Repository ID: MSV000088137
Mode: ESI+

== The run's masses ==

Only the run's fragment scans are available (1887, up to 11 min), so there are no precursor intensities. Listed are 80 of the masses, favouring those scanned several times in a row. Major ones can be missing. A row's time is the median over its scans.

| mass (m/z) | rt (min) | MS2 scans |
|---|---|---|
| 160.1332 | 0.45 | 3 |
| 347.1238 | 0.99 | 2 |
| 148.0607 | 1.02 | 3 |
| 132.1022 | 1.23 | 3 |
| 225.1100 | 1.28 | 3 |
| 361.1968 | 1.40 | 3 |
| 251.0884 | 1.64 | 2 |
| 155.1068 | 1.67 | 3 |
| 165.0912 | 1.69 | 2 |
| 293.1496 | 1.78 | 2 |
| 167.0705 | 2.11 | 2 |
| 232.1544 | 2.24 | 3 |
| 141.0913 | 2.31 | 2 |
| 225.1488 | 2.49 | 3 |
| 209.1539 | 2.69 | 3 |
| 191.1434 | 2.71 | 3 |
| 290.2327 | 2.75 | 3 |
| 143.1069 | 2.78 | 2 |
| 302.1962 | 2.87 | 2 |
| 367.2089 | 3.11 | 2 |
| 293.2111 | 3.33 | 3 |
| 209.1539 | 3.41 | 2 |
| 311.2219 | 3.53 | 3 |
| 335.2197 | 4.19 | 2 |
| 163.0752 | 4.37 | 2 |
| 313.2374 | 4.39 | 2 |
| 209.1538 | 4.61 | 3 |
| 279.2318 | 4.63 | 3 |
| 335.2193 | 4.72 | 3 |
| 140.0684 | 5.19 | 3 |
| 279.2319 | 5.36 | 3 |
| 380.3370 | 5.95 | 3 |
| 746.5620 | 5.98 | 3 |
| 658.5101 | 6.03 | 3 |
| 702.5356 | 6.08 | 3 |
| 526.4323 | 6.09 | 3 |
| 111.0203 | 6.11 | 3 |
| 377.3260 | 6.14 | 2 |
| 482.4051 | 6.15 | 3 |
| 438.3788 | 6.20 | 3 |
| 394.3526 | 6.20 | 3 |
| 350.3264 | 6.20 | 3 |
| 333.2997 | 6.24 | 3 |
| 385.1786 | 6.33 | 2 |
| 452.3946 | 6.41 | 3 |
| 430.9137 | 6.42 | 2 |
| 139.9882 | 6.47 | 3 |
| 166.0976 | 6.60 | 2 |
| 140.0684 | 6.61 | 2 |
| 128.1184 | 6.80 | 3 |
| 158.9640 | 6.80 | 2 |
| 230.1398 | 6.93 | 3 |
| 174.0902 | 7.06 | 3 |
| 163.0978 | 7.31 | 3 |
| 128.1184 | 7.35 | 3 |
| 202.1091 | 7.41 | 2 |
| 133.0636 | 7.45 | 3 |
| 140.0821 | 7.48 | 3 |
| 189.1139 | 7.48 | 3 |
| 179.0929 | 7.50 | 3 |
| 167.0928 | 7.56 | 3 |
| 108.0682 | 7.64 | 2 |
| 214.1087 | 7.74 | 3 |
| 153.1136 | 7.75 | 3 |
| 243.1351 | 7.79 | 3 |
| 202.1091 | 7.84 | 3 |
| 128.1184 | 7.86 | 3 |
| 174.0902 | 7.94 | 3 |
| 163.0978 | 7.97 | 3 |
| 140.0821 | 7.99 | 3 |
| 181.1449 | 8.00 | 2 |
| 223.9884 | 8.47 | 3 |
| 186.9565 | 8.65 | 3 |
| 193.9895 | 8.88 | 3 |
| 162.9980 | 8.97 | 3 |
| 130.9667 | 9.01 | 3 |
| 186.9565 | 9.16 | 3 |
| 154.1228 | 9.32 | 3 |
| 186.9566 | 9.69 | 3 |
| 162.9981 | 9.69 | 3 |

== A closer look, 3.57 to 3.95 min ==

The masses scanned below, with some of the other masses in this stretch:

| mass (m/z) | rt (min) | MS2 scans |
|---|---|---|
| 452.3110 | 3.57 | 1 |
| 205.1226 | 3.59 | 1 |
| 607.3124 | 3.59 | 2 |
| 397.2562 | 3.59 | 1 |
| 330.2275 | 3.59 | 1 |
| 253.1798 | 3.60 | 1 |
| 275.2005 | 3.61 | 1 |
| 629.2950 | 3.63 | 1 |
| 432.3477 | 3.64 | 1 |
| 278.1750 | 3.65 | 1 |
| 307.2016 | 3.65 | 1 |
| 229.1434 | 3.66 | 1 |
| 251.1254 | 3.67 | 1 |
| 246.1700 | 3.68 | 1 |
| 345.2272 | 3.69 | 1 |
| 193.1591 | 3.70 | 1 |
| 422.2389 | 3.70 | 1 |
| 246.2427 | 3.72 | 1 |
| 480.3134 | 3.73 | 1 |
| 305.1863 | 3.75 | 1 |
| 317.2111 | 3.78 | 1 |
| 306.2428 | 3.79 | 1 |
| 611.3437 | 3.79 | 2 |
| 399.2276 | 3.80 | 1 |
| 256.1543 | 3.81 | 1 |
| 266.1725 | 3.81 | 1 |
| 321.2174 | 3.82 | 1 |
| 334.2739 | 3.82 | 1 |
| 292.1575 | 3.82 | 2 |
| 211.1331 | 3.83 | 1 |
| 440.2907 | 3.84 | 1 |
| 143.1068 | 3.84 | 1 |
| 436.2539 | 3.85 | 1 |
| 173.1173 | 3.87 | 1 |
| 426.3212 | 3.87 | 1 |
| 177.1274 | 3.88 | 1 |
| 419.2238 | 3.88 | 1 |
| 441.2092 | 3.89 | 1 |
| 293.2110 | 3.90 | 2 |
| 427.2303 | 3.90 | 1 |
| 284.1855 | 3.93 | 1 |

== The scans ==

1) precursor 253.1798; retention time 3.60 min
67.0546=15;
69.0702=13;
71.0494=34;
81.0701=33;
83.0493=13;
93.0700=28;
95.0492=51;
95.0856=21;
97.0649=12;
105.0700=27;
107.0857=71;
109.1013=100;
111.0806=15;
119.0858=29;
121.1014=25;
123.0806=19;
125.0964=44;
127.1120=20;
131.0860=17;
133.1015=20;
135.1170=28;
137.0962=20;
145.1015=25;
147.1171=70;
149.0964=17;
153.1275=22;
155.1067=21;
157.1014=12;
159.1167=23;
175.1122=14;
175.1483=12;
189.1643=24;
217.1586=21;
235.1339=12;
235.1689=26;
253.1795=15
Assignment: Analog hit: 5-hydroxyculmorin | CC1(C)C(O)CCC2(C)C3C(O)CC2(C)C(O)C31 | [M+H-H2O]+ | delta +15.9949 | +O. That gives C15H25O3+. Treat the relationship as a lead only.
Annotated peaks:
  m/z 67.0546 C5H7+
  m/z 69.0702 C5H9+
  m/z 81.0701 C6H9+
  m/z 83.0493 C5H7O+
  m/z 93.0700 C7H9+
  m/z 95.0492 C6H7O+
  m/z 95.0856 C7H11+
  m/z 97.0649 C6H9O+
  m/z 105.0700 C8H9+
  m/z 107.0857 C8H11+
  m/z 109.1013 C8H13+
  m/z 111.0806 C7H11O+
  m/z 119.0858 C9H11+
  m/z 121.1014 C9H13+
  m/z 123.0806 C8H11O+
  m/z 125.0964 C8H13O+
  m/z 131.0860 C10H11+
  m/z 133.1015 C10H13+
  m/z 135.1170 C10H15+
  m/z 137.0962 C9H13O+
  m/z 147.1171 C11H15+
  m/z 149.0964 C10H13O+
  m/z 153.1275 C10H17O+
  m/z 159.1167 C12H15+
  m/z 175.1122 C12H15O+
  m/z 175.1483 C13H19+
  m/z 217.1586 C15H21O+
  m/z 235.1689 C15H23O2+
  m/z 253.1795 C15H25O3+ precursor

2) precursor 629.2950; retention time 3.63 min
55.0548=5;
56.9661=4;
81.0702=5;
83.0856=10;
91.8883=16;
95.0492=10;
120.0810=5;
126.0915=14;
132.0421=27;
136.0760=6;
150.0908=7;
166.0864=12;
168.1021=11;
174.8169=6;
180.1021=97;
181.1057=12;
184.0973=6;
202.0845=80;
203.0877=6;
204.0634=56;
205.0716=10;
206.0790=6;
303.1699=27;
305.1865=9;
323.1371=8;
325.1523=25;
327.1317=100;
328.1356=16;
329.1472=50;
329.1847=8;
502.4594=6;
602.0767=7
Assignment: Best ion formula, uncertain: C33H42N4NaO7+.
Annotated peaks:
  m/z 55.0548 C4H7+
  m/z 81.0702 C6H9+
  m/z 83.0856 C6H11+
  m/z 95.0492 C6H7O+
  m/z 120.0810 C8H10N+
  m/z 126.0915 C7H12NO+
  m/z 132.0421 C6H7NNaO+
  m/z 136.0760 C8H10NO+
  m/z 150.0908 C9H12NO+
  m/z 166.0864 C9H12NO2+
  m/z 168.1021 C9H14NO2+
  m/z 180.1021 C10H14NO2+
  m/z 184.0973 C9H14NO3+
  m/z 202.0845 C10H13NNaO2+
  m/z 204.0634 C9H11NNaO3+
  m/z 206.0790 C9H13NNaO3+
  m/z 303.1699 C17H23N2O3+
  m/z 305.1865 C17H25N2O3+
  m/z 323.1371 C17H20N2NaO3+
  m/z 329.1847 C17H26N2NaO3+

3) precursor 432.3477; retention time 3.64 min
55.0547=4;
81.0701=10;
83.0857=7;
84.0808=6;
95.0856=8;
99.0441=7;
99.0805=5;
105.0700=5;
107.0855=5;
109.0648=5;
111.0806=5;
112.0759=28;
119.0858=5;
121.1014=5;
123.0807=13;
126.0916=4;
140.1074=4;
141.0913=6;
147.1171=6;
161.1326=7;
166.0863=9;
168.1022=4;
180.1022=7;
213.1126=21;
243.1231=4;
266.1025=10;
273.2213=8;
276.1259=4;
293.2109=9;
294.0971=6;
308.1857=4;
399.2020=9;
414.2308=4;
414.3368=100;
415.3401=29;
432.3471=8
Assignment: Likely formula C27H45NO3 ([M+H]+, ion C27H46NO3+). Likely class: Steroids and steroid derivatives.
Annotated peaks:
  m/z 55.0547 C4H7+
  m/z 81.0701 C6H9+
  m/z 83.0857 C6H11+
  m/z 84.0808 C5H10N+
  m/z 95.0856 C7H11+
  m/z 99.0441 C5H7O2+
  m/z 99.0805 C6H11O+
  m/z 105.0700 C8H9+
  m/z 107.0855 C8H11+
  m/z 109.0648 C7H9O+
  m/z 111.0806 C7H11O+
  m/z 112.0759 C6H10NO+
  m/z 119.0858 C9H11+
  m/z 121.1014 C9H13+
  m/z 123.0807 C8H11O+
  m/z 126.0916 C7H12NO+
  m/z 140.1074 C8H14NO+
  m/z 141.0913 C8H13O2+
  m/z 147.1171 C11H15+
  m/z 161.1326 C12H17+
  m/z 166.0863 C9H12NO2+
  m/z 168.1022 C9H14NO2+
  m/z 180.1022 C10H14NO2+
  m/z 273.2213 C19H29O+
  m/z 293.2109 C18H29O3+
  m/z 414.3368 C27H44NO2+
  m/z 432.3471 C27H46NO3+ precursor
Structure candidates for C27H45NO3 [M+H]+, most likely first:
  CC1CNC2C(C)C3C(CC4C5CCC6CC(O)CCC6(C)C5CCC43C)OC2(O)C1: 0.07
  Peimine, CC1CCC2N(C1)CC1C3CC4C(CC(O)C5CC(O)CCC54C)C3CCC1C2(C)O: 0.05
  other: 0.88

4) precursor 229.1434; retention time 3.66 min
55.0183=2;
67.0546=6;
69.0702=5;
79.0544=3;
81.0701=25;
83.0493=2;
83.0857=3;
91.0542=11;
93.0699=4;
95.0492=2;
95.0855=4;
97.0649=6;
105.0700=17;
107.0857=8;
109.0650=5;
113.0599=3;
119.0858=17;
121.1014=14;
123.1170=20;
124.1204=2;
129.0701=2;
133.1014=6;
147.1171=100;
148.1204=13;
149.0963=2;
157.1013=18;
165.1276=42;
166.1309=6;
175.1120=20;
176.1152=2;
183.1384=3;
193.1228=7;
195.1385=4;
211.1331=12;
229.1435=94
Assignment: C12H20O4, [M+H]+: FA 12:2;O2 or an isomer (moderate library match). Compound class: fatty acid.
Annotated peaks:
  m/z 55.0183 C3H3O+
  m/z 67.0546 C5H7+
  m/z 69.0702 C5H9+
  m/z 79.0544 C6H7+
  m/z 81.0701 C6H9+
  m/z 83.0493 C5H7O+
  m/z 83.0857 C6H11+
  m/z 91.0542 C7H7+
  m/z 93.0699 C7H9+
  m/z 95.0492 C6H7O+
  m/z 95.0855 C7H11+
  m/z 97.0649 C6H9O+
  m/z 105.0700 C8H9+
  m/z 107.0857 C8H11+
  m/z 109.0650 C7H9O+
  m/z 113.0599 C6H9O2+
  m/z 119.0858 C9H11+
  m/z 121.1014 C9H13+
  m/z 123.1170 C9H15+
  m/z 129.0701 C10H9+
  m/z 133.1014 C10H13+
  m/z 147.1171 C11H15+
  m/z 157.1013 C12H13+
  m/z 165.1276 C11H17O+
  m/z 175.1120 C12H15O+
  m/z 183.1384 C11H19O2+
  m/z 193.1228 C12H17O2+
  m/z 229.1435 C12H21O4+ precursor

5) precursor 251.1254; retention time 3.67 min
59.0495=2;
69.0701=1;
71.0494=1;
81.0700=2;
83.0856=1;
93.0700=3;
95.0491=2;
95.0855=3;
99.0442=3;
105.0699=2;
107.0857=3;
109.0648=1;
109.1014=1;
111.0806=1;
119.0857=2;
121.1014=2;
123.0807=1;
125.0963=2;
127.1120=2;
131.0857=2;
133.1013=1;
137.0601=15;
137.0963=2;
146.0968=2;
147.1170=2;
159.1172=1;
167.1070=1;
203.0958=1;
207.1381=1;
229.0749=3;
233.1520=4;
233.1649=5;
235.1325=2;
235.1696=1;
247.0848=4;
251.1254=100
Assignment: Elutes with scan 4, and the two masses fit one molecule, C12H20O4, as [M+H]+ there and [M+Na]+ here. That would make the ion C12H20NaO4+.
Annotated peaks:
  m/z 59.0495 C3H7O+
  m/z 69.0701 C5H9+
  m/z 71.0494 C4H7O+
  m/z 81.0700 C6H9+
  m/z 83.0856 C6H11+
  m/z 93.0700 C7H9+
  m/z 95.0491 C6H7O+
  m/z 95.0855 C7H11+
  m/z 99.0442 C5H7O2+
  m/z 105.0699 C8H9+
  m/z 107.0857 C8H11+
  m/z 109.0648 C7H9O+
  m/z 109.1014 C8H13+
  m/z 111.0806 C7H11O+
  m/z 119.0857 C9H11+
  m/z 121.1014 C9H13+
  m/z 123.0807 C8H11O+
  m/z 125.0963 C8H13O+
  m/z 127.1120 C8H15O+
  m/z 131.0857 C10H11+
  m/z 133.1013 C10H13+
  m/z 137.0601 C8H9O2+
  m/z 137.0963 C9H13O+
  m/z 147.1170 C11H15+
  m/z 159.1172 C12H15+
  m/z 167.1070 C10H15O2+
  m/z 251.1254 C12H20NaO4+ precursor

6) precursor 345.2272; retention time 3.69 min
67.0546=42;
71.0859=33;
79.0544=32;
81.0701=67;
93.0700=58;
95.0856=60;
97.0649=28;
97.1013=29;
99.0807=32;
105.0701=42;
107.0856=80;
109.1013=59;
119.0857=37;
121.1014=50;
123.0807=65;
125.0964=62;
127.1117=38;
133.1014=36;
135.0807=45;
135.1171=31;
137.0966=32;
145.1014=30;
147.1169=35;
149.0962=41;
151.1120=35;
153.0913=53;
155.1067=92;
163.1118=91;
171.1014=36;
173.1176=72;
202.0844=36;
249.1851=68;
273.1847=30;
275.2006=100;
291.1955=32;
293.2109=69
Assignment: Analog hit: FA 18:2;O3 | [M+H-H2O]+ | delta +34.0055 | +H2O2. That gives C18H33O6+. The scaffold is a hypothesis.
Annotated peaks:
  m/z 67.0546 C5H7+
  m/z 79.0544 C6H7+
  m/z 81.0701 C6H9+
  m/z 93.0700 C7H9+
  m/z 95.0856 C7H11+
  m/z 97.0649 C6H9O+
  m/z 97.1013 C7H13+
  m/z 105.0701 C8H9+
  m/z 107.0856 C8H11+
  m/z 109.1013 C8H13+
  m/z 119.0857 C9H11+
  m/z 121.1014 C9H13+
  m/z 123.0807 C8H11O+
  m/z 125.0964 C8H13O+
  m/z 133.1014 C10H13+
  m/z 135.0807 C9H11O+
  m/z 135.1171 C10H15+
  m/z 137.0966 C9H13O+
  m/z 145.1014 C11H13+
  m/z 147.1169 C11H15+
  m/z 149.0962 C10H13O+
  m/z 151.1120 C10H15O+
  m/z 153.0913 C9H13O2+
  m/z 155.1067 C9H15O2+
  m/z 163.1118 C11H15O+
  m/z 171.1014 C9H15O3+
  m/z 273.1847 C18H25O2+
  m/z 291.1955 C18H27O3+

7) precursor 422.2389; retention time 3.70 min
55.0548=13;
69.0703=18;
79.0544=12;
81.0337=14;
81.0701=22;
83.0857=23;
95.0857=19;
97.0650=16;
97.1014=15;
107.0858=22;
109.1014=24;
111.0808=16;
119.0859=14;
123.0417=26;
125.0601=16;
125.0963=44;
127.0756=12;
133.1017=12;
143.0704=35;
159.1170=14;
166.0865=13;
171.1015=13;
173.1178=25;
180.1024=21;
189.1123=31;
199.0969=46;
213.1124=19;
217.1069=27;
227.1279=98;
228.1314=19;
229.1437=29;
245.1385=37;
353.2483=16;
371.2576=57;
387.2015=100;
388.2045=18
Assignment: The ion is C19H36NO9+. Likely class: Glycerolipids.
Annotated peaks:
  m/z 55.0548 C4H7+
  m/z 69.0703 C5H9+
  m/z 79.0544 C6H7+
  m/z 81.0337 C5H5O+
  m/z 81.0701 C6H9+
  m/z 83.0857 C6H11+
  m/z 95.0857 C7H11+
  m/z 97.0650 C6H9O+
  m/z 97.1014 C7H13+
  m/z 107.0858 C8H11+
  m/z 109.1014 C8H13+
  m/z 111.0808 C7H11O+
  m/z 119.0859 C9H11+
  m/z 125.0601 C7H9O2+
  m/z 125.0963 C8H13O+
  m/z 127.0756 C7H11O2+
  m/z 133.1017 C10H13+
  m/z 143.0704 C7H11O3+
  m/z 159.1170 C12H15+
  m/z 166.0865 C9H12NO2+
  m/z 171.1015 C9H15O3+
  m/z 173.1178 C9H17O3+
  m/z 180.1024 C10H14NO2+
  m/z 189.1123 C9H17O4+
  m/z 199.0969 C10H15O4+
  m/z 213.1124 C11H17O4+
  m/z 217.1069 C10H17O5+
  m/z 227.1279 C12H19O4+
  m/z 229.1437 C12H21O4+
  m/z 245.1385 C12H21O5+
  m/z 387.2015 C19H31O8+

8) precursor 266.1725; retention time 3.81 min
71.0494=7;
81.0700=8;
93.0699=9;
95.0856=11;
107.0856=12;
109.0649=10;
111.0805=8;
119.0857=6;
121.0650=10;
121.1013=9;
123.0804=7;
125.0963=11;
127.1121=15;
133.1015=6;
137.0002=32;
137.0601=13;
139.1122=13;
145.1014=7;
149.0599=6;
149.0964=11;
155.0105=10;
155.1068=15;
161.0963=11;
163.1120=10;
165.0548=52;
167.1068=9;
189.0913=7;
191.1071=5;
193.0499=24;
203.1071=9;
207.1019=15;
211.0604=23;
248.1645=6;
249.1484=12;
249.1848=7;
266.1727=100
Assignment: Fragments with one fitting formula: 155.1068 C9H15O2+, 139.1122 C9H15O+, 127.1121 C8H15O+, 125.0963 C8H13O+, 111.0805 C7H11O+, 95.0856 C7H11+, 81.0700 C6H9+, 71.0494 C4H7O+.

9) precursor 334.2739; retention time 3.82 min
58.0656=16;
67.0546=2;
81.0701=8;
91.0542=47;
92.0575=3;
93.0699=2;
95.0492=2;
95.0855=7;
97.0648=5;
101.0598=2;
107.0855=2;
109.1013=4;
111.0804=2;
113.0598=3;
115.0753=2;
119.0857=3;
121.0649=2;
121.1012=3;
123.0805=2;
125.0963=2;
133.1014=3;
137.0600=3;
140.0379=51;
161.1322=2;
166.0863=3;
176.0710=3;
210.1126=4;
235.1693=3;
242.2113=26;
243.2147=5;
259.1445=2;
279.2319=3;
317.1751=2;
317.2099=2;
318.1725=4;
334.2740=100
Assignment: Best ion formula, uncertain: C21H36NO2+. This scan alone may not settle the call.
Annotated peaks:
  m/z 58.0656 C3H8N+
  m/z 67.0546 C5H7+
  m/z 81.0701 C6H9+
  m/z 91.0542 C7H7+
  m/z 93.0699 C7H9+
  m/z 95.0855 C7H11+
  m/z 97.0648 C6H9O+
  m/z 101.0598 C5H9O2+
  m/z 109.1013 C8H13+
  m/z 113.0598 C6H9O2+
  m/z 119.0857 C9H11+
  m/z 121.1012 C9H13+
  m/z 123.0805 C8H11O+
  m/z 125.0963 C8H13O+
  m/z 133.1014 C10H13+
  m/z 137.0600 C8H9O2+
  m/z 166.0863 C9H12NO2+
  m/z 235.1693 C15H23O2+
  m/z 242.2113 C14H28NO2+
  m/z 279.2319 C18H31O2+
  m/z 334.2740 C21H36NO2+ precursor

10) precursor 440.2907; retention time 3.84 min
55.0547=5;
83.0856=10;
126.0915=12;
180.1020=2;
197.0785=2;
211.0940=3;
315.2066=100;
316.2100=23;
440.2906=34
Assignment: Fragments with one fitting formula: 126.0915 C7H12NO+, 83.0856 C6H11+, 55.0547 C4H7+. Candidate ion formulas, none certain: C26H38N3O3+, score 0.22.

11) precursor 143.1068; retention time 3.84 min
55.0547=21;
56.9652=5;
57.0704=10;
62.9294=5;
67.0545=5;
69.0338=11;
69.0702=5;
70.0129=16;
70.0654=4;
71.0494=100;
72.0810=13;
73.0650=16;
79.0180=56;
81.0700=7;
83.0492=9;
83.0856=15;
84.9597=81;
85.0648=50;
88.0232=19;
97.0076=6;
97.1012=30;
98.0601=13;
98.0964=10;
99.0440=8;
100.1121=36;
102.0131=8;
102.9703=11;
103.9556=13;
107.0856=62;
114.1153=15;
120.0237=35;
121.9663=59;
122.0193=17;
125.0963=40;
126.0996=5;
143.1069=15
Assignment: Best ion formula, uncertain: C8H15O2+. Some main peaks are unassigned, so the spectrum may be mixed.

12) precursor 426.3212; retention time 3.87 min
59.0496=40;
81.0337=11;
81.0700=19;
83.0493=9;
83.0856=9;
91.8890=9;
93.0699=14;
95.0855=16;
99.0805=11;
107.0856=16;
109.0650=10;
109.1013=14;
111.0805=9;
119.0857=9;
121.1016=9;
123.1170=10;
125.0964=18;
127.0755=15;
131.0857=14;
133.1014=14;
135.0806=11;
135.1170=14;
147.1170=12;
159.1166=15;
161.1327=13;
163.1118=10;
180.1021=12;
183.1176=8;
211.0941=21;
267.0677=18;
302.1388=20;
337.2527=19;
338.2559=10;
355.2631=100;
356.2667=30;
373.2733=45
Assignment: Likely formula C24H40O5 ([M+NH4]+, ion C24H44NO5+).
Annotated peaks:
  m/z 59.0496 C3H7O+
  m/z 81.0337 C5H5O+
  m/z 81.0700 C6H9+
  m/z 83.0493 C5H7O+
  m/z 83.0856 C6H11+
  m/z 93.0699 C7H9+
  m/z 95.0855 C7H11+
  m/z 99.0805 C6H11O+
  m/z 107.0856 C8H11+
  m/z 109.0650 C7H9O+
  m/z 109.1013 C8H13+
  m/z 111.0805 C7H11O+
  m/z 119.0857 C9H11+
  m/z 121.1016 C9H13+
  m/z 123.1170 C9H15+
  m/z 125.0964 C8H13O+
  m/z 127.0755 C7H11O2+
  m/z 131.0857 C10H11+
  m/z 133.1014 C10H13+
  m/z 135.0806 C9H11O+
  m/z 135.1170 C10H15+
  m/z 147.1170 C11H15+
  m/z 159.1166 C12H15+
  m/z 161.1327 C12H17+
  m/z 163.1118 C11H15O+
  m/z 180.1021 C10H14NO2+
  m/z 183.1176 C14H15+
  m/z 337.2527 C24H33O+
  m/z 355.2631 C24H35O2+
  m/z 373.2733 C24H37O3+
Structure candidates for C24H40O5 [M+NH4]+, most likely first:
  Muricholic acid, CC(CCC(=O)O)C1CCC2C3C(O)C(O)C4CC(O)CCC4(C)C3CCC12C: 0.17
  CCCCCC(O)C=CC1C(CCCCCCC(=O)O)=C(C(=O)C(C)C)CC1O: 0.07
  CCCCCC(O)C=CC1C(CCCCCCC(=O)O)=C(C(=O)CCC)CC1O: 0.06
  3beta,5alpha,6beta-Trihydroxycholan-24-oic Acid, CC(CCC(=O)O)C1CCC2C3CC(O)C4(O)CC(O)CCC4(C)C3CCC12C: 0.06
  C=CC(O)(CC=CC1C(O)CC(=O)C1CCCCCCC(=O)O)CCCCCC: 0.05
  other: 0.59

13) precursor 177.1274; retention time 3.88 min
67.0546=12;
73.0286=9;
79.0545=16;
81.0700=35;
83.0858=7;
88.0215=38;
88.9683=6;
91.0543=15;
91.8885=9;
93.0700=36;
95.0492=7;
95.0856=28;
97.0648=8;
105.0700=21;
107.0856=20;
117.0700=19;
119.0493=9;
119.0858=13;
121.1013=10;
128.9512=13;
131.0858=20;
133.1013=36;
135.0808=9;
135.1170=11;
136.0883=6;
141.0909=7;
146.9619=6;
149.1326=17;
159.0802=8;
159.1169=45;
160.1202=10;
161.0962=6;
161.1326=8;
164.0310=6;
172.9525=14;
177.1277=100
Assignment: The ion is C12H17O+.
Annotated peaks:
  m/z 67.0546 C5H7+
  m/z 79.0545 C6H7+
  m/z 81.0700 C6H9+
  m/z 83.0858 C6H11+
  m/z 91.0543 C7H7+
  m/z 93.0700 C7H9+
  m/z 95.0492 C6H7O+
  m/z 95.0856 C7H11+
  m/z 97.0648 C6H9O+
  m/z 105.0700 C8H9+
  m/z 107.0856 C8H11+
  m/z 117.0700 C9H9+
  m/z 119.0493 C8H7O+
  m/z 119.0858 C9H11+
  m/z 121.1013 C9H13+
  m/z 131.0858 C10H11+
  m/z 133.1013 C10H13+
  m/z 135.0808 C9H11O+
  m/z 135.1170 C10H15+
  m/z 136.0883 C9H12O+•
  m/z 149.1326 C11H17+
  m/z 159.1169 C12H15+
  m/z 161.0962 C11H13O+
  m/z 177.1277 C12H17O+ precursor

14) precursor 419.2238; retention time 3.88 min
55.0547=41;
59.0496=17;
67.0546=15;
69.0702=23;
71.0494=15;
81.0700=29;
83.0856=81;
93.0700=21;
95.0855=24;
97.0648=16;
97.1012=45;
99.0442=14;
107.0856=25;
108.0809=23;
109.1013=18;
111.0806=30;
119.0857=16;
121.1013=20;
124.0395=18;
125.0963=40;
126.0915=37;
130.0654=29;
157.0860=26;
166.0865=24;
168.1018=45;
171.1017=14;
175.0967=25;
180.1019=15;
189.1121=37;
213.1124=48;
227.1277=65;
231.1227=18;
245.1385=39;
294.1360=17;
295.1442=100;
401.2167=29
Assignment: Fragments with one fitting formula: 171.1017 C9H15O3+, 157.0860 C8H13O3+, 130.0654 C9H8N+, 126.0915 C7H12NO+, 125.0963 C8H13O+, 124.0395 C6H6NO2+, 121.1013 C9H13+, 119.0857 C9H11+, 111.0806 C7H11O+, 109.1013 C8H13+, 108.0809 C7H10N+, 107.0856 C8H11+, 99.0442 C5H7O2+, 97.1012 C7H13+, 97.0648 C6H9O+, 95.0855 C7H11+, 93.0700 C7H9+, 83.0856 C6H11+, 81.0700 C6H9+, 71.0494 C4H7O+, 69.0702 C5H9+, 67.0546 C5H7+, 59.0496 C3H7O+, 55.0547 C4H7+.

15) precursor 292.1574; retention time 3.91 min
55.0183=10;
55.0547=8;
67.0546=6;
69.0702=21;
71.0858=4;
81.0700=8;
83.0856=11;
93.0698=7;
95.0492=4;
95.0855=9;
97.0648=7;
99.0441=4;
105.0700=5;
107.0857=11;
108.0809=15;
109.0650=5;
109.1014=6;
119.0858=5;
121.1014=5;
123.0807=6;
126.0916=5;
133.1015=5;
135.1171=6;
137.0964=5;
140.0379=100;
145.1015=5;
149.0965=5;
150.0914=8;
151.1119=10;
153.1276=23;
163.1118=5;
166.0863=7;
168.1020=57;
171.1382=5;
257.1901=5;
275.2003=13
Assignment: [M+H]+ of C13H25NO4S; best candidate, uncertain: 2-[[(E)-dec-2-enoyl]-methylamino]ethanesulfonic acid, CCCCCCCC=CC(=O)N(C)CCS(=O)(=O)O.
Annotated peaks:
  m/z 55.0183 C3H3O+
  m/z 55.0547 C4H7+
  m/z 67.0546 C5H7+
  m/z 69.0702 C5H9+
  m/z 71.0858 C5H11+
  m/z 81.0700 C6H9+
  m/z 83.0856 C6H11+
  m/z 93.0698 C7H9+
  m/z 95.0492 C6H7O+
  m/z 95.0855 C7H11+
  m/z 97.0648 C6H9O+
  m/z 105.0700 C8H9+
  m/z 107.0857 C8H11+
  m/z 108.0809 C7H10N+
  m/z 109.0650 C7H9O+
  m/z 109.1014 C8H13+
  m/z 119.0858 C9H11+
  m/z 121.1014 C9H13+
  m/z 123.0807 C8H11O+
  m/z 126.0916 C7H12NO+
  m/z 133.1015 C10H13+
  m/z 135.1171 C10H15+
  m/z 137.0964 C9H13O+
  m/z 140.0379 C3H10NO3S+
  m/z 145.1015 C11H13+
  m/z 149.0965 C10H13O+
  m/z 150.0914 C9H12NO+
  m/z 151.1119 C10H15O+
  m/z 153.1276 C10H17O+
  m/z 163.1118 C11H15O+
  m/z 168.1020 C9H14NO2+
  m/z 171.1382 C10H19O2+
Structure candidates for C13H25NO4S [M+H]+, most likely first:
  2-[[(E)-dec-2-enoyl]-methylamino]ethanesulfonic acid, CCCCCCCC=CC(=O)N(C)CCS(=O)(=O)O: 0.50
  other: 0.50

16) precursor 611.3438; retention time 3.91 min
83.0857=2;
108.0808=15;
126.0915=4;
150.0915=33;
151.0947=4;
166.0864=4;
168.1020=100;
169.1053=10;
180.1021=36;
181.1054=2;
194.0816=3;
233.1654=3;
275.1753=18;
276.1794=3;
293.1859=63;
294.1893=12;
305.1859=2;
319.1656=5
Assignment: Best ion formula, uncertain: C33H47N4O7+. Likely class: Tetrapyrroles and derivatives.
Annotated peaks:
  m/z 108.0808 C7H10N+
  m/z 126.0915 C7H12NO+
  m/z 150.0915 C9H12NO+
  m/z 166.0864 C9H12NO2+
  m/z 168.1020 C9H14NO2+
  m/z 180.1021 C10H14NO2+
  m/z 275.1753 C16H23N2O2+
  m/z 293.1859 C16H25N2O3+
  m/z 319.1656 C17H23N2O4+

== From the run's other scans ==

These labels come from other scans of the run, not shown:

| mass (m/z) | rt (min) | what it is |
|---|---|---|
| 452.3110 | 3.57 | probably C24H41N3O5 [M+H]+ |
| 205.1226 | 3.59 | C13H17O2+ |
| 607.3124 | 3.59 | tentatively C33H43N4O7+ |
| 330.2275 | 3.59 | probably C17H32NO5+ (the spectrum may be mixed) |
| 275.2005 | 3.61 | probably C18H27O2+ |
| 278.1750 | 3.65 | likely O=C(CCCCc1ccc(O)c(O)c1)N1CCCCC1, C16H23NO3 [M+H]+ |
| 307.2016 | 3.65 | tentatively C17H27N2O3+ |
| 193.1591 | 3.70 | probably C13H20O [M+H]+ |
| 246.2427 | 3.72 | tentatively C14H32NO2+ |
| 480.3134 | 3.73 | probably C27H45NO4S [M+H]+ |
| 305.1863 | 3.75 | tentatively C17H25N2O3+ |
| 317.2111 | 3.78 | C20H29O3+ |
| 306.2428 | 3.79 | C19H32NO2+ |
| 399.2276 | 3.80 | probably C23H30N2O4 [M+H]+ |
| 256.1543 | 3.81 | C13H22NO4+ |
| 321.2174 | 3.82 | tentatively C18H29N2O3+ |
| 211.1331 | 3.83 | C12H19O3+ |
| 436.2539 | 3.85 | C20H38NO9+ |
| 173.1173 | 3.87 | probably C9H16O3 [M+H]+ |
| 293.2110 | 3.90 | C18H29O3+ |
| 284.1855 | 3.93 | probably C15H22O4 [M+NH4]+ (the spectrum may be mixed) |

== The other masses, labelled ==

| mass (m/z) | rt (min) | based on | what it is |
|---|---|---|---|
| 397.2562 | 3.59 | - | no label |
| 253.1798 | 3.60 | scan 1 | C15H25O3+ |
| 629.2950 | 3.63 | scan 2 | tentatively C33H42N4NaO7+ |
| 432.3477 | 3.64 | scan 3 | probably C27H45NO3 [M+H]+ |
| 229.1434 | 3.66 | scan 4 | tentatively FA 12:2;O2 or an isomer, C12H20O4 [M+H]+ |
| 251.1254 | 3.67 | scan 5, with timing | probably [M+Na]+ of the molecule that gives 229.1434 (tentatively FA 12:2;O2 or an isomer) |
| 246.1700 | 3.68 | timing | probably [M+NH4]+ of the molecule that gives 229.1434 (tentatively FA 12:2;O2 or an isomer) |
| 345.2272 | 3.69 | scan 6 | C18H33O6+ |
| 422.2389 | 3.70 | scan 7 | C19H36NO9+ |
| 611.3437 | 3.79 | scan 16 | tentatively C33H47N4O7+ |
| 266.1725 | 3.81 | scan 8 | no label |
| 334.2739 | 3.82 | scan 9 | tentatively C21H36NO2+ |
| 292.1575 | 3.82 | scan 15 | tentatively 2-[[(E)-dec-2-enoyl]-methylamino]ethanesulfonic acid, C13H25NO4S [M+H]+ |
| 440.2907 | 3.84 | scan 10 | no label |
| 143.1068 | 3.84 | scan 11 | tentatively C8H15O2+ (the spectrum may be mixed) |
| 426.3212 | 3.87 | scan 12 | probably C24H40O5 [M+NH4]+ |
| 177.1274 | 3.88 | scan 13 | C12H17O+ |
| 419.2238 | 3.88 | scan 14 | no label |
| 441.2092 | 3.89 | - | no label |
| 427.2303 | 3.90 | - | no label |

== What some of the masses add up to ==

- At 3.66 min, 3 masses probably come from one molecule, tentatively FA 12:2;O2 or an isomer (C12H20O4): 229.1434 [M+H]+, 251.1254 [M+Na]+ and 246.1700 [M+NH4]+.